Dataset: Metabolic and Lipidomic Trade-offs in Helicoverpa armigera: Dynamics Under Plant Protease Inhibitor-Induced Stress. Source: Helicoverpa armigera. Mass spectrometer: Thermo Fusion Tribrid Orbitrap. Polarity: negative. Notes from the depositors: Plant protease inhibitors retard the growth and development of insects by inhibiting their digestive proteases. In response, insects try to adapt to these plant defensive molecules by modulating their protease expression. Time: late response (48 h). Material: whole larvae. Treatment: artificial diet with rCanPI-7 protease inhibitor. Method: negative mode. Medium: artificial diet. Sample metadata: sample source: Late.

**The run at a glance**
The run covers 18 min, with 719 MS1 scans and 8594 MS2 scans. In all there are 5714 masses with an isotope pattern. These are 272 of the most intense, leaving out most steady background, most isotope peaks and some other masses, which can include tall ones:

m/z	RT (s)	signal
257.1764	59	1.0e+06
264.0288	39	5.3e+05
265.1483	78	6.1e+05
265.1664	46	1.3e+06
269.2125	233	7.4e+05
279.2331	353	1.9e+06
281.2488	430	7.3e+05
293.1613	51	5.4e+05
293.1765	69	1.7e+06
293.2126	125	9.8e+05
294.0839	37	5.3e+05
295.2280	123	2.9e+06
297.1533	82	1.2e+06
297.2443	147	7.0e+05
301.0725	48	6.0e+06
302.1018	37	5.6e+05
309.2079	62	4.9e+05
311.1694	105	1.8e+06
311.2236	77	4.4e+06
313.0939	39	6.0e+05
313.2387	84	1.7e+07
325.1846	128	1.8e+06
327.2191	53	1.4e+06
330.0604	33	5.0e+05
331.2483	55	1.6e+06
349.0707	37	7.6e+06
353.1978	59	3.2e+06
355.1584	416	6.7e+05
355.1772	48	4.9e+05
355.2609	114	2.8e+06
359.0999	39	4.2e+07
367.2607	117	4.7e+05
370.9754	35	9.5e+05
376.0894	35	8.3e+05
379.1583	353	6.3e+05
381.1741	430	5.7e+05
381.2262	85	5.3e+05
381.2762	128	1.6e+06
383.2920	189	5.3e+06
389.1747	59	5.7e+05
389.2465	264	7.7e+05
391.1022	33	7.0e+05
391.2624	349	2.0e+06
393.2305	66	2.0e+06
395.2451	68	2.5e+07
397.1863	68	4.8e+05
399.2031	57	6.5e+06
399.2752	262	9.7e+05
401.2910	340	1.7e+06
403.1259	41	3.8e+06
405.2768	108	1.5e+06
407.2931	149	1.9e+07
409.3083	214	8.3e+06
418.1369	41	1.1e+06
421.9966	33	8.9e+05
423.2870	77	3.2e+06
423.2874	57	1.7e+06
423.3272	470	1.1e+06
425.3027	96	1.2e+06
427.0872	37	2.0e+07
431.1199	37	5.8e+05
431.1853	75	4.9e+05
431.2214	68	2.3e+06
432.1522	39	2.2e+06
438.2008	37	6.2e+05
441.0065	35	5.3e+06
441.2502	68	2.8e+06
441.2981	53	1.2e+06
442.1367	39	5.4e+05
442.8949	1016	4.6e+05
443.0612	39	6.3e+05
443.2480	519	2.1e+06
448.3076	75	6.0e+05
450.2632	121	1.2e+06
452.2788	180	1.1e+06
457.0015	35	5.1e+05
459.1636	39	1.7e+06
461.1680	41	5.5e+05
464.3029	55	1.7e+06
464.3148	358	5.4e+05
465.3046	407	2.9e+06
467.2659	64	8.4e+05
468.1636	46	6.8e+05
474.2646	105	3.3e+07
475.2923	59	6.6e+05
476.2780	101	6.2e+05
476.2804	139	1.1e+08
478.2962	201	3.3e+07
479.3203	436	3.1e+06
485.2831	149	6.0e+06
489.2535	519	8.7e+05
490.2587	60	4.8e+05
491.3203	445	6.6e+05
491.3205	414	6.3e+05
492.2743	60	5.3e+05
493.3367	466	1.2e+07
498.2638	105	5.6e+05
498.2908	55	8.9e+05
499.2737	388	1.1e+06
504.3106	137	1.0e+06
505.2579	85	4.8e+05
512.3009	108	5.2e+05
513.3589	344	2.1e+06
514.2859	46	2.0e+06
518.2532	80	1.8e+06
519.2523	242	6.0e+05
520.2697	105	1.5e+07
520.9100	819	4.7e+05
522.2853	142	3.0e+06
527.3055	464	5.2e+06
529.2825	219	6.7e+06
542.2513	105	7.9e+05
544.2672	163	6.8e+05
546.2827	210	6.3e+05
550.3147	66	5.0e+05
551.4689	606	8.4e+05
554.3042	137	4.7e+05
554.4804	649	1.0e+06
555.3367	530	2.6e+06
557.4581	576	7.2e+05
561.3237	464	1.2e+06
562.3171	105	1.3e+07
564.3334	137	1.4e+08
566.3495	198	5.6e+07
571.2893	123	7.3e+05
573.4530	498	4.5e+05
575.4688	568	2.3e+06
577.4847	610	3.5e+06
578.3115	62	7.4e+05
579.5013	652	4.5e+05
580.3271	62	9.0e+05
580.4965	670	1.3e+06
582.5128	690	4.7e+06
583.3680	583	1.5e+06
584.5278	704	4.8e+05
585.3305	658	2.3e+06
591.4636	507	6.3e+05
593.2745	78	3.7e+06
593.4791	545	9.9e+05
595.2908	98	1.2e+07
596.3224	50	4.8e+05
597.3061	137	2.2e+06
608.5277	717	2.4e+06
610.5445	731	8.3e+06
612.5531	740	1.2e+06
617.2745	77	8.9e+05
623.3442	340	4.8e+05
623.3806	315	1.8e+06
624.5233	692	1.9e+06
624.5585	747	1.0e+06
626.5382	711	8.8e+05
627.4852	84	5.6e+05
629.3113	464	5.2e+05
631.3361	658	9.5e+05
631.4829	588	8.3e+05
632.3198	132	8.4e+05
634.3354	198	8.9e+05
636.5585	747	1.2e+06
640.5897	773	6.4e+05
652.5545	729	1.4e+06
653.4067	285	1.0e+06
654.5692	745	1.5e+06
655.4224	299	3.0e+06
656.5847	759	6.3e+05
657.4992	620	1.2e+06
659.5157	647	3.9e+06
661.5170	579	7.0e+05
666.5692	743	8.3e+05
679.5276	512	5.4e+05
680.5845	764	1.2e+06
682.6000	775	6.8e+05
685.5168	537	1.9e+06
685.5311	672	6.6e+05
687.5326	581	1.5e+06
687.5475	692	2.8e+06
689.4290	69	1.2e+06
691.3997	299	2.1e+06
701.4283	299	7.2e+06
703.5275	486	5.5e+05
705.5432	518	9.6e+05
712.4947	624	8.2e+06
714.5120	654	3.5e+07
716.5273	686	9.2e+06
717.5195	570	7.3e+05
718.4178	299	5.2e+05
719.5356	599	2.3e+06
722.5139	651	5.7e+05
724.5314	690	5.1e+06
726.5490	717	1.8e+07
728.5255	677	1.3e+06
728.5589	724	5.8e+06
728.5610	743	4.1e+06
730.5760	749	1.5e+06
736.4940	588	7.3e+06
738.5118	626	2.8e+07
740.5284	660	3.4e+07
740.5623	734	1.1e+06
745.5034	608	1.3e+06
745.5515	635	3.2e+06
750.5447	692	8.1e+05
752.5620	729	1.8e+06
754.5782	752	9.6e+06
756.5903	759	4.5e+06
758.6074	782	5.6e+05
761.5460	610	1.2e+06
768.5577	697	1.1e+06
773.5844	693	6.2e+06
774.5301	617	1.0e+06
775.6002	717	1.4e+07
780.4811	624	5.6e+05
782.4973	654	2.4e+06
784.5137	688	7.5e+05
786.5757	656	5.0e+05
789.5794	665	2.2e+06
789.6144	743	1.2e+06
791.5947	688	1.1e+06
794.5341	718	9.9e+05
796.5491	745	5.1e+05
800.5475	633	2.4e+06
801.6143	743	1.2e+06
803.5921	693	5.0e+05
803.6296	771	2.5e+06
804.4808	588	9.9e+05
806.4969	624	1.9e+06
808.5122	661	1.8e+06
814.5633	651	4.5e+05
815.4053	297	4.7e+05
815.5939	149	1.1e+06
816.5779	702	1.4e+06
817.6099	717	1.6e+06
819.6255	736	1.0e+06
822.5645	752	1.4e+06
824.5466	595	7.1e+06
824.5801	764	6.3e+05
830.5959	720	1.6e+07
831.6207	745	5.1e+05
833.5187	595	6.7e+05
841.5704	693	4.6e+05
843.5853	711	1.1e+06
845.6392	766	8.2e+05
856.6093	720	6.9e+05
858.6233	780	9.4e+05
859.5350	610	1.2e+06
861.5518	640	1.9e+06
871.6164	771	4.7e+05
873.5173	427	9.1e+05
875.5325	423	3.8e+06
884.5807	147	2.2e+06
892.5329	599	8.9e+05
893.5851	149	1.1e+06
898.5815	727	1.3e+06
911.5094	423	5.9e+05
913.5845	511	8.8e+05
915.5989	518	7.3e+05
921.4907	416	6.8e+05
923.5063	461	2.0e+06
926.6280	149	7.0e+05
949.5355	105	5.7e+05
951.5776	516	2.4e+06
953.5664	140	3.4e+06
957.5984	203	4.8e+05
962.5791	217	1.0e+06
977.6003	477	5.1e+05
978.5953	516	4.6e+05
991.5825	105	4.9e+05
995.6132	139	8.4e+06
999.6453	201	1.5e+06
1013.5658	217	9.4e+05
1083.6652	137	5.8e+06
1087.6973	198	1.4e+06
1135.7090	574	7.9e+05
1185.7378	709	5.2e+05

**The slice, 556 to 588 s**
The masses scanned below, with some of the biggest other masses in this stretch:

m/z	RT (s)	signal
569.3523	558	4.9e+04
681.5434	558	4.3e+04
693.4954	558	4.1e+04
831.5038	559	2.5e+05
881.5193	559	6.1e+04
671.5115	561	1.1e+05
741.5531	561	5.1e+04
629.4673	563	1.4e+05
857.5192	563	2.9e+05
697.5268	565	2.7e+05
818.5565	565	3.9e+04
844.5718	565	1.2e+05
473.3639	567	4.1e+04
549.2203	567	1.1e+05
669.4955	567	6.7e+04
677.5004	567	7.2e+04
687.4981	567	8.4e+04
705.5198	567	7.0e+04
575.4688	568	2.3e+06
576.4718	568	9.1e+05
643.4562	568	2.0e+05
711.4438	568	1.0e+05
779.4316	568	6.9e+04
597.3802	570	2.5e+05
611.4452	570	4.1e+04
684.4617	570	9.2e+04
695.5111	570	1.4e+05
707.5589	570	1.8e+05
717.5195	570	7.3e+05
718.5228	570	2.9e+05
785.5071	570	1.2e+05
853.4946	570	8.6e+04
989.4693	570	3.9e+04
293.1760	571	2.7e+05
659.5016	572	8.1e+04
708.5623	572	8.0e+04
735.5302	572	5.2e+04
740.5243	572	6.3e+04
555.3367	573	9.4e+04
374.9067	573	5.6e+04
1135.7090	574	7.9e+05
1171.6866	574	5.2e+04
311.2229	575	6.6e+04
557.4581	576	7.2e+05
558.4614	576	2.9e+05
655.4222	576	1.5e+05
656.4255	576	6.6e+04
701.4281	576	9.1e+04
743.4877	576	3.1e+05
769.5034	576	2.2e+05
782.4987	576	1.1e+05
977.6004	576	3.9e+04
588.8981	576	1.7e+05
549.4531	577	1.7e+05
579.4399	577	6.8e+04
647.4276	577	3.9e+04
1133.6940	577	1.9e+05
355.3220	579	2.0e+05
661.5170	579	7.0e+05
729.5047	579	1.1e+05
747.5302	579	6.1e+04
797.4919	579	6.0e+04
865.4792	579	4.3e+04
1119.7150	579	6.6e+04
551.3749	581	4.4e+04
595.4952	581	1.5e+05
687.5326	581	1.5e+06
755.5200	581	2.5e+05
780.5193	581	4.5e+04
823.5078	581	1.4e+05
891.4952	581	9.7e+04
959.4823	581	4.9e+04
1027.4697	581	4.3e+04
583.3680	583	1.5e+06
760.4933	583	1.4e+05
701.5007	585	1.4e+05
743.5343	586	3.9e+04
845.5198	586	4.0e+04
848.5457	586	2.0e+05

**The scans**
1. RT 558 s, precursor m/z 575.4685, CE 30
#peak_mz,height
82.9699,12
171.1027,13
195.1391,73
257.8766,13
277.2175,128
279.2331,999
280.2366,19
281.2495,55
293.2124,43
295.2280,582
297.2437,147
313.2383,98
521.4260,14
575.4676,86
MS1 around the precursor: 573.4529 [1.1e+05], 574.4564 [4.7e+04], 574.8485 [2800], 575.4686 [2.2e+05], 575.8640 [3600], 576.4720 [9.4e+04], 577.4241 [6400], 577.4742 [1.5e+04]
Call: Ion formula C36H63O5-; adduct and structure open. Estimated probability 1.00. Likely class: Fatty Acyls.
Fragment ions:
- 195.1391 = C12H19O2-
- 277.2175 = C18H29O2-
- 279.2331 = C18H31O2-
- 281.2495 = C18H33O2-
- 293.2124 = C18H29O3-
- 295.2280 = C18H31O3-
- 297.2437 = C18H33O3-
- 313.2383 = C18H33O4-
- 575.4676 = C36H63O5- precursor

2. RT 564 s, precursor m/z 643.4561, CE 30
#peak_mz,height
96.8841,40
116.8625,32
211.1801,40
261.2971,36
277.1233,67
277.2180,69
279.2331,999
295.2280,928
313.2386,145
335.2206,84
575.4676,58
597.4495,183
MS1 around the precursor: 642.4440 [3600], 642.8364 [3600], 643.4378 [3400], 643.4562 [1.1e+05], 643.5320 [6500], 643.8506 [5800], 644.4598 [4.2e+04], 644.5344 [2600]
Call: Appears at about the same time as scan 1, and together they fit one molecule, C36H64O5, as [M-H]- there and [M-H+HCOONa]- here. That would make the ion C37H64NaO7-.
Fragment ions:
- 277.1233 = C19H17O2-
- 277.2180 = C18H29O2-
- 279.2331 = C18H31O2-
- 295.2280 = C18H31O3-
- 313.2386 = C18H33O4-
- 335.2206 = C18H32NaO4-
- 597.4495 = C36H62NaO5-

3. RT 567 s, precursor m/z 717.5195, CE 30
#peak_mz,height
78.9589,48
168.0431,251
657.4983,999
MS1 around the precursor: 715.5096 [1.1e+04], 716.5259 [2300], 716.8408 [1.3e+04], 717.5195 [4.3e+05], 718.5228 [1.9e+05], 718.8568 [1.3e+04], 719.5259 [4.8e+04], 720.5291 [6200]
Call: Ion formula C38H74N2O8P-; adduct and structure open. Estimated probability 0.97. Likely class: Sphingolipids.
Fragment ions:
- 78.9589 = O3P-
- 168.0431 = C4H11NO4P-
- 657.4983 = C36H70N2O6P-

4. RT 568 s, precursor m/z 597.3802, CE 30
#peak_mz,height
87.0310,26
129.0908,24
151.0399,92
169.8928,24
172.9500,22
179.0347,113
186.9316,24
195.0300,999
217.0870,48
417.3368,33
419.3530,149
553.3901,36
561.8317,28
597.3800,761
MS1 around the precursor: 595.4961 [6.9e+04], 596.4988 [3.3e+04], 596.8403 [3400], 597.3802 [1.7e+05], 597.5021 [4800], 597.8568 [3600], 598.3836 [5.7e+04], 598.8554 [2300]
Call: Ranked ion formulas (unconfirmed): C36H53O7-, score 0.75. Assuming C36H53O7-: fragment formulas: 419.3530 C27H47O3-, 217.0870 C13H13O3-, 195.0300 C9H7O5-, 179.0347 C9H7O4-, 151.0399 C8H7O3-.

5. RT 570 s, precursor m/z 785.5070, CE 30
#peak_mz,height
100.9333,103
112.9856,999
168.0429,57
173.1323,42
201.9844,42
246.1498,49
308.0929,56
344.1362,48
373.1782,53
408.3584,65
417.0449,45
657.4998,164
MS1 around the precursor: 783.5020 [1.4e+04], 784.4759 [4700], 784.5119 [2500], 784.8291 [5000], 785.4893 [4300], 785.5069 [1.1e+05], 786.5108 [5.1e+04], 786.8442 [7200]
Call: Ion formula C39H75N2NaO10P-; adduct and structure open. This ion alone may not settle the call. Estimated probability 0.90.
Fragment ions:
- 112.9856 = C2H2NaO4-
- 246.1498 = C15H20NO2-
- 308.0929 = C18H14NO4-

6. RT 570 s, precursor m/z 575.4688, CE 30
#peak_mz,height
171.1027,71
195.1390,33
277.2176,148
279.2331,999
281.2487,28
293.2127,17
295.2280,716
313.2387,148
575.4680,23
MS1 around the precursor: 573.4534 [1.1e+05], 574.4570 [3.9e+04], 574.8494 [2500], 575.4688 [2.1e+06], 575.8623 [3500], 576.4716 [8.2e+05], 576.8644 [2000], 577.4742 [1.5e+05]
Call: Ion formula C36H63O5-; adduct and structure open. Estimated probability 1.00. Likely class: Fatty Acyls.
Fragment ions:
- 171.1027 = C9H15O3-
- 277.2176 = C18H29O2-
- 279.2331 = C18H31O2-
- 295.2280 = C18H31O3-
- 313.2387 = C18H33O4-
- 575.4680 = C36H63O5- precursor

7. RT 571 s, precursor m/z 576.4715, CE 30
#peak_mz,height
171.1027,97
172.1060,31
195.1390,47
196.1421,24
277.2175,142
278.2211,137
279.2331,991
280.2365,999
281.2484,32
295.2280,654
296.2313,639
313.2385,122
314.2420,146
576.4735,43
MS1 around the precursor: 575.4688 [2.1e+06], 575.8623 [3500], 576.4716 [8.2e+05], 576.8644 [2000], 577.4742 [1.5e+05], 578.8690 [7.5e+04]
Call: Ion formula C36H63O5-; adduct and structure open. The selected precursor is its M+1 isotope peak.

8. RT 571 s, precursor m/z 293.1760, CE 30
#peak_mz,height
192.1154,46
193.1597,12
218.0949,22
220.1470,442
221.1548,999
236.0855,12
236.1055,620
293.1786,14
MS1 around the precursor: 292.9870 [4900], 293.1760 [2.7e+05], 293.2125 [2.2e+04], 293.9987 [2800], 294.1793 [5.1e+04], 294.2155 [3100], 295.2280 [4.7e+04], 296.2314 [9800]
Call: Ranked ion formulas (unconfirmed): C17H25O4-, score 0.88. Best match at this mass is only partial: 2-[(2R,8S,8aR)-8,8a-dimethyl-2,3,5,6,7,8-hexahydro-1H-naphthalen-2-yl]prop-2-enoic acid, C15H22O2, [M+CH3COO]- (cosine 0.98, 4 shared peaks).

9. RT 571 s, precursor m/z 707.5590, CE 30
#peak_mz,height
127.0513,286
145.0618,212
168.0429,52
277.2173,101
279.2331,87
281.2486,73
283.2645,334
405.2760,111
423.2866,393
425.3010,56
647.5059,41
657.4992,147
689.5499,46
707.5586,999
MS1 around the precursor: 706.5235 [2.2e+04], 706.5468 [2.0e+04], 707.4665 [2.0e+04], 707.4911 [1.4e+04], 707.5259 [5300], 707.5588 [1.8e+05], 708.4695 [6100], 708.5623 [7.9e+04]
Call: Ion formula probably C41H75N2O7-. Estimated probability 0.73.
Fragment ions:
- 127.0513 = C5H7N2O2-
- 145.0618 = C5H9N2O3-
- 168.0429 = C8H8O4-•
- 277.2173 = C18H29O2-
- 279.2331 = C18H31O2-
- 281.2486 = C18H33O2-
- 283.2645 = C18H35O2-
- 405.2760 = C23H37N2O4-
- 423.2866 = C23H39N2O5-
- 425.3010 = C23H41N2O5-
- 657.4992 = C40H67NO6-•
- 689.5499 = C41H73N2O6-
- 707.5586 = C41H75N2O7- precursor

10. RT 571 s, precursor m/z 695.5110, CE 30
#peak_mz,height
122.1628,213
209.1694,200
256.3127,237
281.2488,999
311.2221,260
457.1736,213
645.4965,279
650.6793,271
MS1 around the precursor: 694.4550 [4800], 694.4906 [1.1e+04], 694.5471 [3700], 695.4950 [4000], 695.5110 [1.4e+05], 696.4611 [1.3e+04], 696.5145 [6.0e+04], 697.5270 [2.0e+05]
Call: Ranked ion formulas (unconfirmed): C40H71O9-, score 0.40.

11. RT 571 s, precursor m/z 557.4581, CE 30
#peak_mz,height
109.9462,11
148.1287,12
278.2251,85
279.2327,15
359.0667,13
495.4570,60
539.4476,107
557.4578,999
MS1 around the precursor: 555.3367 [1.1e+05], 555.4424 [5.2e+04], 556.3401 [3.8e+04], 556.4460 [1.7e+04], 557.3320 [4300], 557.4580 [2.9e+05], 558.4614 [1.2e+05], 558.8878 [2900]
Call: Ion formula C36H61O4-; adduct and structure open. Estimated probability 1.00. Likely class: Fatty Acyls.
Fragment ions:
- 278.2251 = C18H30O2-•
- 279.2327 = C18H31O2-
- 495.4570 = C35H59O-
- 539.4476 = C36H59O3-
- 557.4578 = C36H61O4- precursor

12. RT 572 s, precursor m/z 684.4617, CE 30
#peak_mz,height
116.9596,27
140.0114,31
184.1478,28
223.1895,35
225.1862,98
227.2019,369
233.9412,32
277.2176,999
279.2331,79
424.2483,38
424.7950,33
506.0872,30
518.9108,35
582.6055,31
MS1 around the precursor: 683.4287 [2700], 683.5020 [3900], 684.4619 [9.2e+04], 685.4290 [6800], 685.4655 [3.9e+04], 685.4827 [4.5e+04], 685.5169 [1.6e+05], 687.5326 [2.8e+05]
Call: Level 3: PE 14:0_18:3 | C37H68NO8P | [M-H]-.
Fragment ions:
- 225.1862 = C14H25O2-
- 227.2019 = C14H27O2-
- 277.2176 = C18H29O2-
- 279.2331 = C18H31O2-

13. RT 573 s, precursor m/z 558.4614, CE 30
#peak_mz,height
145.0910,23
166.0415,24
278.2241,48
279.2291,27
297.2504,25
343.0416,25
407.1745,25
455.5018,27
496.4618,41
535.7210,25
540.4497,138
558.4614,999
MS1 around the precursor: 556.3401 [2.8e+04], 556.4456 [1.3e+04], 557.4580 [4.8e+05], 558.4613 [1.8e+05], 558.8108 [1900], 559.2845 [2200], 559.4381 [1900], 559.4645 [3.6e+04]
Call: Ion formula C36H61O4-; adduct and structure open. The selected precursor is its M+1 isotope peak.

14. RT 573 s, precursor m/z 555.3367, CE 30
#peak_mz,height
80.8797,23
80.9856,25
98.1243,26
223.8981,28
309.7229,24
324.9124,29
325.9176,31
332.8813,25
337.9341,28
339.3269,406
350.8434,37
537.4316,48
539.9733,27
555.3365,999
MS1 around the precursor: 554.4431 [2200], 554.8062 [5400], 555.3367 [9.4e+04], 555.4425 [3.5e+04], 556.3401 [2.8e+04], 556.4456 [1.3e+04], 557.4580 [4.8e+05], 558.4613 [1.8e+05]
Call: Likely formula C30H52O7S ([M-H]-, ion C30H51O7S-). A better scan would help confirm this. Estimated probability 0.89.
Fragment ions:
- 339.3269 = C22H43O2-
- 555.3365 = C30H51O7S- precursor

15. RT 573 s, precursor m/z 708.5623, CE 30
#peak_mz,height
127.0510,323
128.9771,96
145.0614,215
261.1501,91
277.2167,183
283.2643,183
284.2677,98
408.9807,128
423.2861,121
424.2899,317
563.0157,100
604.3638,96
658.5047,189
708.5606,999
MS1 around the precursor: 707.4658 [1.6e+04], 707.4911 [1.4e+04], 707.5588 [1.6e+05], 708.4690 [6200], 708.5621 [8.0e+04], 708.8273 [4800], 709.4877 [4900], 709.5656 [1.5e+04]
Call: Ion formula probably C41H75N2O7-. The selected precursor is its M+1 isotope peak. Estimated probability 0.72.

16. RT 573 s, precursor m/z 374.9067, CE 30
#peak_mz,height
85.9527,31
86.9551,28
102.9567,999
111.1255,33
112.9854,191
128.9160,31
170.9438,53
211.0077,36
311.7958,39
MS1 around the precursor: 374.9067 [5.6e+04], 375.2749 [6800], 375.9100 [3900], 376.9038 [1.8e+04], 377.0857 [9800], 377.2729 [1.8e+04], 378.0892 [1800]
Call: Likely salt cluster ion: C5H5O10ClNa5-. Estimated probability 0.97.

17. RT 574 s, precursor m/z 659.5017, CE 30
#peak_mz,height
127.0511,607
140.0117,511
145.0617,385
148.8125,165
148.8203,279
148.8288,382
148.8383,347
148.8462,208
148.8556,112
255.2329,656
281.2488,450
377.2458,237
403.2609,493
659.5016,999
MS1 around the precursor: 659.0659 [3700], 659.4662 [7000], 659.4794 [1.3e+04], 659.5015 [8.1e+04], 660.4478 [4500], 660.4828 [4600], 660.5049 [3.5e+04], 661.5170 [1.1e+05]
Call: Ion formula probably C39H67N2O6-. Estimated probability 0.75.
Fragment ions:
- 127.0511 = C5H7N2O2-
- 140.0117 = C6H4O4-•
- 145.0617 = C5H9N2O3-
- 255.2329 = C16H31O2-
- 281.2488 = C18H33O2-
- 377.2458 = C21H33N2O4-
- 403.2609 = C23H35N2O4-
- 659.5016 = C39H67N2O6- precursor

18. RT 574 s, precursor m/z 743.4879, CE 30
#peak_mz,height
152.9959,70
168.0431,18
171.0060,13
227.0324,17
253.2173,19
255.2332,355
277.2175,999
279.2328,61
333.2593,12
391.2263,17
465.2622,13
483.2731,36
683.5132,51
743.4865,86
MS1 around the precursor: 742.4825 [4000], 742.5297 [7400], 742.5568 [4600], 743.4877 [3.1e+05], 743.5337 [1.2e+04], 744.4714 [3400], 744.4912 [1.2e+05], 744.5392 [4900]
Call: The fragments point to phosphatidylglycerol (or its isomer BMP): PG 16:0_18:3, C40H73O10P, [M-H]-.
Fragment ions:
- 152.9959 = C3H6O5P-
- 255.2332 = C16H31O2-
- 277.2175 = C18H29O2-
- 279.2328 = C18H31O2-
- 743.4865 = C40H72O10P- precursor

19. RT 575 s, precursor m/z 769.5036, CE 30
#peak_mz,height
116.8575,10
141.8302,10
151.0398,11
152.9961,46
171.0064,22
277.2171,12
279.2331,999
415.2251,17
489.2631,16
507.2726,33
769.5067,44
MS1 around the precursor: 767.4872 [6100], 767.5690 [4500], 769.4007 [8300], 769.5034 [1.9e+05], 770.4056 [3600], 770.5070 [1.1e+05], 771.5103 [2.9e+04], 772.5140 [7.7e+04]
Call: Fragments are those of a phosphatidylglycerol (or its isomer BMP). Mass fits PG 18:2_18:2, C42H75O10P, as [M-H]-.
Fragment ions:
- 152.9961 = C3H6O5P-
- 279.2331 = C18H31O2-
- 769.5067 = C42H74O10P- precursor

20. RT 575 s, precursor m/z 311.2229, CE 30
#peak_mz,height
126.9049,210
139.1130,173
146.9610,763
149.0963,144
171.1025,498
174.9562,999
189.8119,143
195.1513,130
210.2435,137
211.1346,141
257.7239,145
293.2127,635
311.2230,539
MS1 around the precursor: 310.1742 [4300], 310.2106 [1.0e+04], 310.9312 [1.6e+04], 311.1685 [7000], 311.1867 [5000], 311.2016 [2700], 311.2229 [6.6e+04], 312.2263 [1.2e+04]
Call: Ion formula probably C18H31O4-.

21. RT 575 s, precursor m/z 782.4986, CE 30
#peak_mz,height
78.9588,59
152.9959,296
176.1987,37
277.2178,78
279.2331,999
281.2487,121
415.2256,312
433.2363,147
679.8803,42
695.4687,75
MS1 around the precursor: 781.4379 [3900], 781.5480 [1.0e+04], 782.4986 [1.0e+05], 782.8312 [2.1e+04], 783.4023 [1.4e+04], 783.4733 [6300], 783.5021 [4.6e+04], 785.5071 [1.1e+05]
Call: [M-H]- of PS 18:2_18:2, C42H74NO10P (rule-based lipid annotation). Double-bond positions are not determined.
Fragment ions:
- 78.9588 = O3P-
- 152.9959 = C3H6O5P-
- 277.2178 = C18H29O2-
- 279.2331 = C18H31O2-
- 281.2487 = C18H33O2-
- 433.2363 = C21H38O7P-

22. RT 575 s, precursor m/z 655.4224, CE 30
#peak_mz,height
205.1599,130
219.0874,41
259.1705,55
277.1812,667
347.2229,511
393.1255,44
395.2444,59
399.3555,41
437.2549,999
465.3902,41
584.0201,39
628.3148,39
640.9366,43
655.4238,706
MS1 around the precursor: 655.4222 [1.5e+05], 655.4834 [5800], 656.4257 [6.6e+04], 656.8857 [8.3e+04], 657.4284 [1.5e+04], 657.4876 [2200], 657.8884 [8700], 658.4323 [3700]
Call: [M-H]- of C39H60O8; a weak lead is CC(C)(C)c1cc(CCC(=O)OCC(CO)(CO)COC(=O)CCc2cc(C(C)(C)C)c(O)c(C(C)(C)C)c2)cc(C(C)(C)C)c1O or something close to it. Estimated probability 0.53. Likely class: Benzene and substituted derivatives.
Structure candidates for C39H60O8 [M-H]-, most likely first:
- CC(C)(C)c1cc(CCC(=O)OCC(CO)(CO)COC(=O)CCc2cc(C(C)(C)C)c(O)c(C(C)(C)C)c2)cc(C(C)(C)C)c1O (38%)
- other (62%)
Fragment ions:
- 205.1599 = C14H21O-
- 219.0874 = C9H15O6-
- 259.1705 = C17H23O2-
- 277.1812 = C17H25O3-
- 347.2229 = C21H31O4-
- 395.2444 = C22H35O6-
- 437.2549 = C24H37O7-
- 655.4238 = C39H59O8- precursor

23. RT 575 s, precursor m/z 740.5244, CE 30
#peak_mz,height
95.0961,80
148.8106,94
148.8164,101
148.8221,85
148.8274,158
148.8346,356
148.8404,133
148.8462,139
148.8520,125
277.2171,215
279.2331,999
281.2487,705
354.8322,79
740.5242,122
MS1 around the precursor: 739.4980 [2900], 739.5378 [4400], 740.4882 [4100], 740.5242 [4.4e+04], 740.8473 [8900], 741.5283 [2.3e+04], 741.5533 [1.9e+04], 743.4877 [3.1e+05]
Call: Likely formula C41H76NO8P ([M-H]-, ion C41H75NO8P-). Estimated probability 0.93. Likely class: Glycerophospholipids. A better scan would help confirm this.
Fragment ions:
- 277.2171 = C18H29O2-
- 279.2331 = C18H31O2-
- 281.2487 = C18H33O2-
- 740.5242 = C41H75NO8P- precursor

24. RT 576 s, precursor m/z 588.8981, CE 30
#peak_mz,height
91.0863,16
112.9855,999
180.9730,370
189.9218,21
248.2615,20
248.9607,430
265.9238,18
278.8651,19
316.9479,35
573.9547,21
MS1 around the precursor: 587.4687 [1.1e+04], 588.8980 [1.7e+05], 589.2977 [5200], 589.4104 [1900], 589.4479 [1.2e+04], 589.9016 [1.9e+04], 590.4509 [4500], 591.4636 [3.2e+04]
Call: Likely inorganic or metal-containing ion. Estimated probability 0.80.

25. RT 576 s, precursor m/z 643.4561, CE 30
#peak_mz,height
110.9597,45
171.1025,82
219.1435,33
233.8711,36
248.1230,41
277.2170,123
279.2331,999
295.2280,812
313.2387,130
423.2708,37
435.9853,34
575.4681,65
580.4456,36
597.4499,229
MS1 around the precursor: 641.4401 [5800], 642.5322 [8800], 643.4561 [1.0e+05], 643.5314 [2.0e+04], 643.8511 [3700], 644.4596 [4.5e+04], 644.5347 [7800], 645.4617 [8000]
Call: This mass peaks at the same time as that of scan 1, and together they fit one molecule, C36H64O5, as [M-H]- there and [M-H+HCOONa]- here. The ion is then C37H64NaO7-.
Fragment ions:
- 171.1025 = C9H15O3-
- 277.2170 = C18H29O2-
- 279.2331 = C18H31O2-
- 295.2280 = C18H31O3-
- 313.2387 = C18H33O4-
- 597.4499 = C36H62NaO5-

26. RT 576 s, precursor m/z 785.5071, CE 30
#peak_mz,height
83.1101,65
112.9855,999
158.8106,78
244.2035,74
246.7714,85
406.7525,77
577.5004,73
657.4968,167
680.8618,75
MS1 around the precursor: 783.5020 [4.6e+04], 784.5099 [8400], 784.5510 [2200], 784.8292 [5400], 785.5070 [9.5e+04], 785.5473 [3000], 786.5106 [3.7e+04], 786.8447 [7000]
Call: Ion formula C39H75N2NaO10P-; adduct and structure open. This ion alone may not settle the call. Estimated probability 0.94.
Fragment ions:
- 112.9855 = C2H2NaO4-
- 244.2035 = C15H27NNa-

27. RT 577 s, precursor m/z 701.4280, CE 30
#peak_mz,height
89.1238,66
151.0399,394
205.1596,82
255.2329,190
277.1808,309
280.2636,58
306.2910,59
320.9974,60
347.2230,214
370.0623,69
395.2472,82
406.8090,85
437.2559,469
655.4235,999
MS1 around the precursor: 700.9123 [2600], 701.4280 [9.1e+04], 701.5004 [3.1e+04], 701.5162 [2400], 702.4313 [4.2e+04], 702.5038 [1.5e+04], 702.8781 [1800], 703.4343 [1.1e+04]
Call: Elutes with scan 22, and together they fit one molecule, C39H60O8, as [M-H]- there and [M+HCOO]- here. That would make the ion C40H61O10-.
Fragment ions:
- 151.0399 = C8H7O3-
- 205.1596 = C14H21O-
- 255.2329 = C16H31O2-
- 277.1808 = C17H25O3-
- 347.2230 = C21H31O4-
- 437.2559 = C24H37O7-
- 655.4235 = C39H59O8-

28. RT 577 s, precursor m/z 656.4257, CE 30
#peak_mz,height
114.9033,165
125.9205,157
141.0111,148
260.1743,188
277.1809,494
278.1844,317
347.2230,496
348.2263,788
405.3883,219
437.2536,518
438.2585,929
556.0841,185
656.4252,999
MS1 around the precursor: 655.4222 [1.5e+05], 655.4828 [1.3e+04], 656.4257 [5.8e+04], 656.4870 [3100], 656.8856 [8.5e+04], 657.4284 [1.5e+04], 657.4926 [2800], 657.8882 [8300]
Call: Ion formula C39H59O8-; adduct and structure open. The selected precursor is its M+1 isotope peak. The spectrum may be mixed.

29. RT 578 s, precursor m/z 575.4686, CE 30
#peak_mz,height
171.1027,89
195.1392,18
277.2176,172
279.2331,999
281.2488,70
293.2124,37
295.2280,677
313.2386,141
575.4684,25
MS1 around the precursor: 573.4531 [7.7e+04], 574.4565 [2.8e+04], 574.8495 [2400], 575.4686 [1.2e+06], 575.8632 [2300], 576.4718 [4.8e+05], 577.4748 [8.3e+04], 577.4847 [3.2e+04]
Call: Ion formula C36H63O5-; adduct and structure open. Estimated probability 1.00. Likely class: Fatty Acyls.
Fragment ions:
- 171.1027 = C9H15O3-
- 277.2176 = C18H29O2-
- 279.2331 = C18H31O2-
- 281.2488 = C18H33O2-
- 295.2280 = C18H31O3-
- 313.2386 = C18H33O4-
- 575.4684 = C36H63O5- precursor

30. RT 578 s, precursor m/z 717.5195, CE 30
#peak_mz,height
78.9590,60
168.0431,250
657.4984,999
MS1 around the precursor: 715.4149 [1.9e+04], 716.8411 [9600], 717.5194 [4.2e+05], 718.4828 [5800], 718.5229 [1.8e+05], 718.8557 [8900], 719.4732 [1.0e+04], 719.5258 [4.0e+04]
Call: [M+HCOO]- of SM 32:2;O2, C37H73N2O6P. Estimated probability 0.94.
Fragment ions:
- 78.9590 = O3P-
- 168.0431 = C4H11NO4P-
- 657.4984 = C36H70N2O6P-

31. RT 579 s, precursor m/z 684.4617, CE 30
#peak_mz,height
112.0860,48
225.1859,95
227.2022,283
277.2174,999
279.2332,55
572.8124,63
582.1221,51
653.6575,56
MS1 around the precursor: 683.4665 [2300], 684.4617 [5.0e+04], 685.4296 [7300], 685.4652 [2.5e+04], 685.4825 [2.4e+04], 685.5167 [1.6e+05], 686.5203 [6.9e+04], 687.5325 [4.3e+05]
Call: Likely formula C37H68NO8P ([M-H]-, ion C37H67NO8P-). Estimated probability 0.99. Likely class: Glycerophospholipids.
Fragment ions:
- 225.1859 = C14H25O2-
- 227.2022 = C14H27O2-
- 277.2174 = C18H29O2-
- 279.2332 = C18H31O2-

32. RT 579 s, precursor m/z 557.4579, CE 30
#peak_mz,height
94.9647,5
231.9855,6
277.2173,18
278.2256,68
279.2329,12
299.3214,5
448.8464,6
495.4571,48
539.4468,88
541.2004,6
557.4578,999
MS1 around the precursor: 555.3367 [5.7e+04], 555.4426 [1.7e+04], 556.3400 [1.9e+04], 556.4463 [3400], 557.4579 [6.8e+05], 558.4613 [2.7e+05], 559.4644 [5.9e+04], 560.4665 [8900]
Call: Ion formula C36H61O4-; adduct and structure open. Estimated probability 1.00. Likely class: Fatty Acyls.
Fragment ions:
- 277.2173 = C18H29O2-
- 278.2256 = C18H30O2-•
- 279.2329 = C18H31O2-
- 495.4571 = C35H59O-
- 539.4468 = C36H59O3-
- 557.4578 = C36H61O4- precursor

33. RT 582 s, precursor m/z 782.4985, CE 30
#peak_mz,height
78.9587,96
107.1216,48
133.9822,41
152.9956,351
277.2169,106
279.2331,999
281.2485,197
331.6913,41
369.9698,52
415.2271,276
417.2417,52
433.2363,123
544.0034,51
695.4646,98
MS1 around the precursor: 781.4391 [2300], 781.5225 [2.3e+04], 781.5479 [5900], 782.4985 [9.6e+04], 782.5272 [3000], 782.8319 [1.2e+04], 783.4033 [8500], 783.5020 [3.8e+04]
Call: [M-H]- of PS 18:2_18:2, C42H74NO10P (rule-based lipid annotation).
Fragment ions:
- 78.9587 = O3P-
- 152.9956 = C3H6O5P-
- 277.2169 = C18H29O2-
- 279.2331 = C18H31O2-
- 281.2485 = C18H33O2-
- 433.2363 = C21H38O7P-
- 695.4646 = C39H68O8P-

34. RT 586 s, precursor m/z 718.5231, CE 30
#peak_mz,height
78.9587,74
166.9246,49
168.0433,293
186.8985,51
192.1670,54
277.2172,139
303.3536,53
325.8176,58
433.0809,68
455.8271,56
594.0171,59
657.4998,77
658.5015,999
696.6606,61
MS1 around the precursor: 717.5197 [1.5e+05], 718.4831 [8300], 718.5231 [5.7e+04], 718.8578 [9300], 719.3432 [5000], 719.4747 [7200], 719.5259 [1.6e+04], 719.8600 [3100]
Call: Ion formula probably C38H74N2O8P-. The selected precursor is its M+1 isotope peak. Estimated probability 0.77.

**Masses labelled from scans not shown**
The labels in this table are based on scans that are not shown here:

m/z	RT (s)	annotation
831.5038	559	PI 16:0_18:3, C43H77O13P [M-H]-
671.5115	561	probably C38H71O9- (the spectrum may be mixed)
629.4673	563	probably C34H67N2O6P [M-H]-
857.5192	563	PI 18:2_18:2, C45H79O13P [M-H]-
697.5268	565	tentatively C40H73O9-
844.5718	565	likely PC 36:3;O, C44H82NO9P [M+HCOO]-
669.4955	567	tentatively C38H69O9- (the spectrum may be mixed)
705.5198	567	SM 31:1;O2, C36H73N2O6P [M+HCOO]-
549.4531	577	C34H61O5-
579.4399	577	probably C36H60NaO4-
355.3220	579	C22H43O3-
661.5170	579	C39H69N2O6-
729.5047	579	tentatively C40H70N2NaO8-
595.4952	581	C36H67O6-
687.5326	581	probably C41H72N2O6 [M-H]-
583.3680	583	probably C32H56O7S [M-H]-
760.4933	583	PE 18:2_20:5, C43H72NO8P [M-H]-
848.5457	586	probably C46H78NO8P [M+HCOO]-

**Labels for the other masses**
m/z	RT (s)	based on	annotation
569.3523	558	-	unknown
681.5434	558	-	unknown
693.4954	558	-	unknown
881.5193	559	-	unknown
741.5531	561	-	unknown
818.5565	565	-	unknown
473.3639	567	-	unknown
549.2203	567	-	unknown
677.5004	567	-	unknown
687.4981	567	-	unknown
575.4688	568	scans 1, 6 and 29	C36H63O5-, which with 611.4452 and 643.4562 fits [M-H]- of C36H64O5
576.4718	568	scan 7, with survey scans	probably an isotope peak of 575.4688
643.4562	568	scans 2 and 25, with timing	probably [M-H+HCOONa]- of the molecule that gives 575.4688 (C36H64O5)
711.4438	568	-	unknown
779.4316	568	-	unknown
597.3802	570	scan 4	unknown
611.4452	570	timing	probably [M+Cl]- of the molecule that gives 575.4688 (C36H64O5)
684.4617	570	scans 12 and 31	PE 14:0_18:3, C37H68NO8P [M-H]-
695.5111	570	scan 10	unknown
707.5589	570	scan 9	tentatively C41H75N2O7-
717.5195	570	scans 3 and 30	SM 32:2;O2, C37H73N2O6P [M+HCOO]-
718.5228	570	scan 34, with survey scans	probably an isotope peak of 717.5195
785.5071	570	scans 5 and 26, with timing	probably [M+HCOO+HCOONa]- of the molecule that gives 717.5195 (SM 32:2;O2)
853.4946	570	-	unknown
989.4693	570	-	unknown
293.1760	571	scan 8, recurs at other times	unknown (perhaps background, or a peak's tail)
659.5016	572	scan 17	tentatively C39H67N2O6-
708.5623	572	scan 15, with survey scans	probably an isotope peak of 707.5589
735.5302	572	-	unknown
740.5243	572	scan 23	probably C41H76NO8P [M-H]-
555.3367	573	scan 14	probably C30H52O7S [M-H]-
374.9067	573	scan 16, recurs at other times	probably a salt cluster ion (perhaps background, or a peak's tail)
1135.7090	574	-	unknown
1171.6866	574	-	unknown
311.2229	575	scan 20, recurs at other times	tentatively C18H31O4- (perhaps background, or a peak's tail)
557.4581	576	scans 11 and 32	C36H61O4-
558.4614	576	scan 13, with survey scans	probably an isotope peak of 557.4581
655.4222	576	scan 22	tentatively CC(C)(C)c1cc(CCC(=O)OCC(CO)(CO)COC(=O)CCc2cc(C(C)(C)C)c(O)c(C(C)(C)C)c2)cc(C(C)(C)C)c1O or an isomer, C39H60O8 [M-H]-, usually a lab contaminant
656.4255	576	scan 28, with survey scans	probably an isotope peak of 655.4222
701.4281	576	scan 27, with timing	probably [M+HCOO]- of the molecule that gives 655.4222 (C39H60O8), usually a lab contaminant
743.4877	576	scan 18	PG 16:0_18:3 or its isomer BMP, C40H73O10P [M-H]-
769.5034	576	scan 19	PG 18:2_18:2 or its isomer BMP, C42H75O10P [M-H]-
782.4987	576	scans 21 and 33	PS 18:2_18:2, C42H74NO10P [M-H]-
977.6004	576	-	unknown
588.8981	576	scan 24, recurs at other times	probably an inorganic or metal-containing ion (perhaps background, or a peak's tail)
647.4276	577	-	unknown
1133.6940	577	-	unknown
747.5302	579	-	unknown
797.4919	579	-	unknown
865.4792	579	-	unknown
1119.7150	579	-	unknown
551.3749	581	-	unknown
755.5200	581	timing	probably [M-H+HCOONa]- of the molecule that gives 687.5326 (C41H72N2O6)
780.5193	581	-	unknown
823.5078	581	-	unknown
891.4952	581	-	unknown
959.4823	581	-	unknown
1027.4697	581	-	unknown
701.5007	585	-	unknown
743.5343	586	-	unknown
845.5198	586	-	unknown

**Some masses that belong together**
- At 568 s, 3 masses probably come from one molecule, C36H64O5: 575.4688 [M-H]-, 611.4452 [M+Cl]- and 643.4562 [M-H+HCOONa]-.
- At 570 s, 2 masses probably come from one molecule, SM 32:2;O2 (C37H73N2O6P): 717.5195 [M+HCOO]- and 785.5071 [M+HCOO+HCOONa]-.
- At 576 s, 2 masses probably come from one molecule, tentatively CC(C)(C)c1cc(CCC(=O)OCC(CO)(CO)COC(=O)CCc2cc(C(C)(C)C)c(O)c(C(C)(C)C)c2)cc(C(C)(C)C)c1O or an isomer (C39H60O8), usually a lab contaminant: 655.4222 [M-H]- and 701.4281 [M+HCOO]-.
- At 581 s, 2 masses probably come from one molecule, C41H72N2O6: 687.5326 [M-H]- and 755.5200 [M-H+HCOONa]-.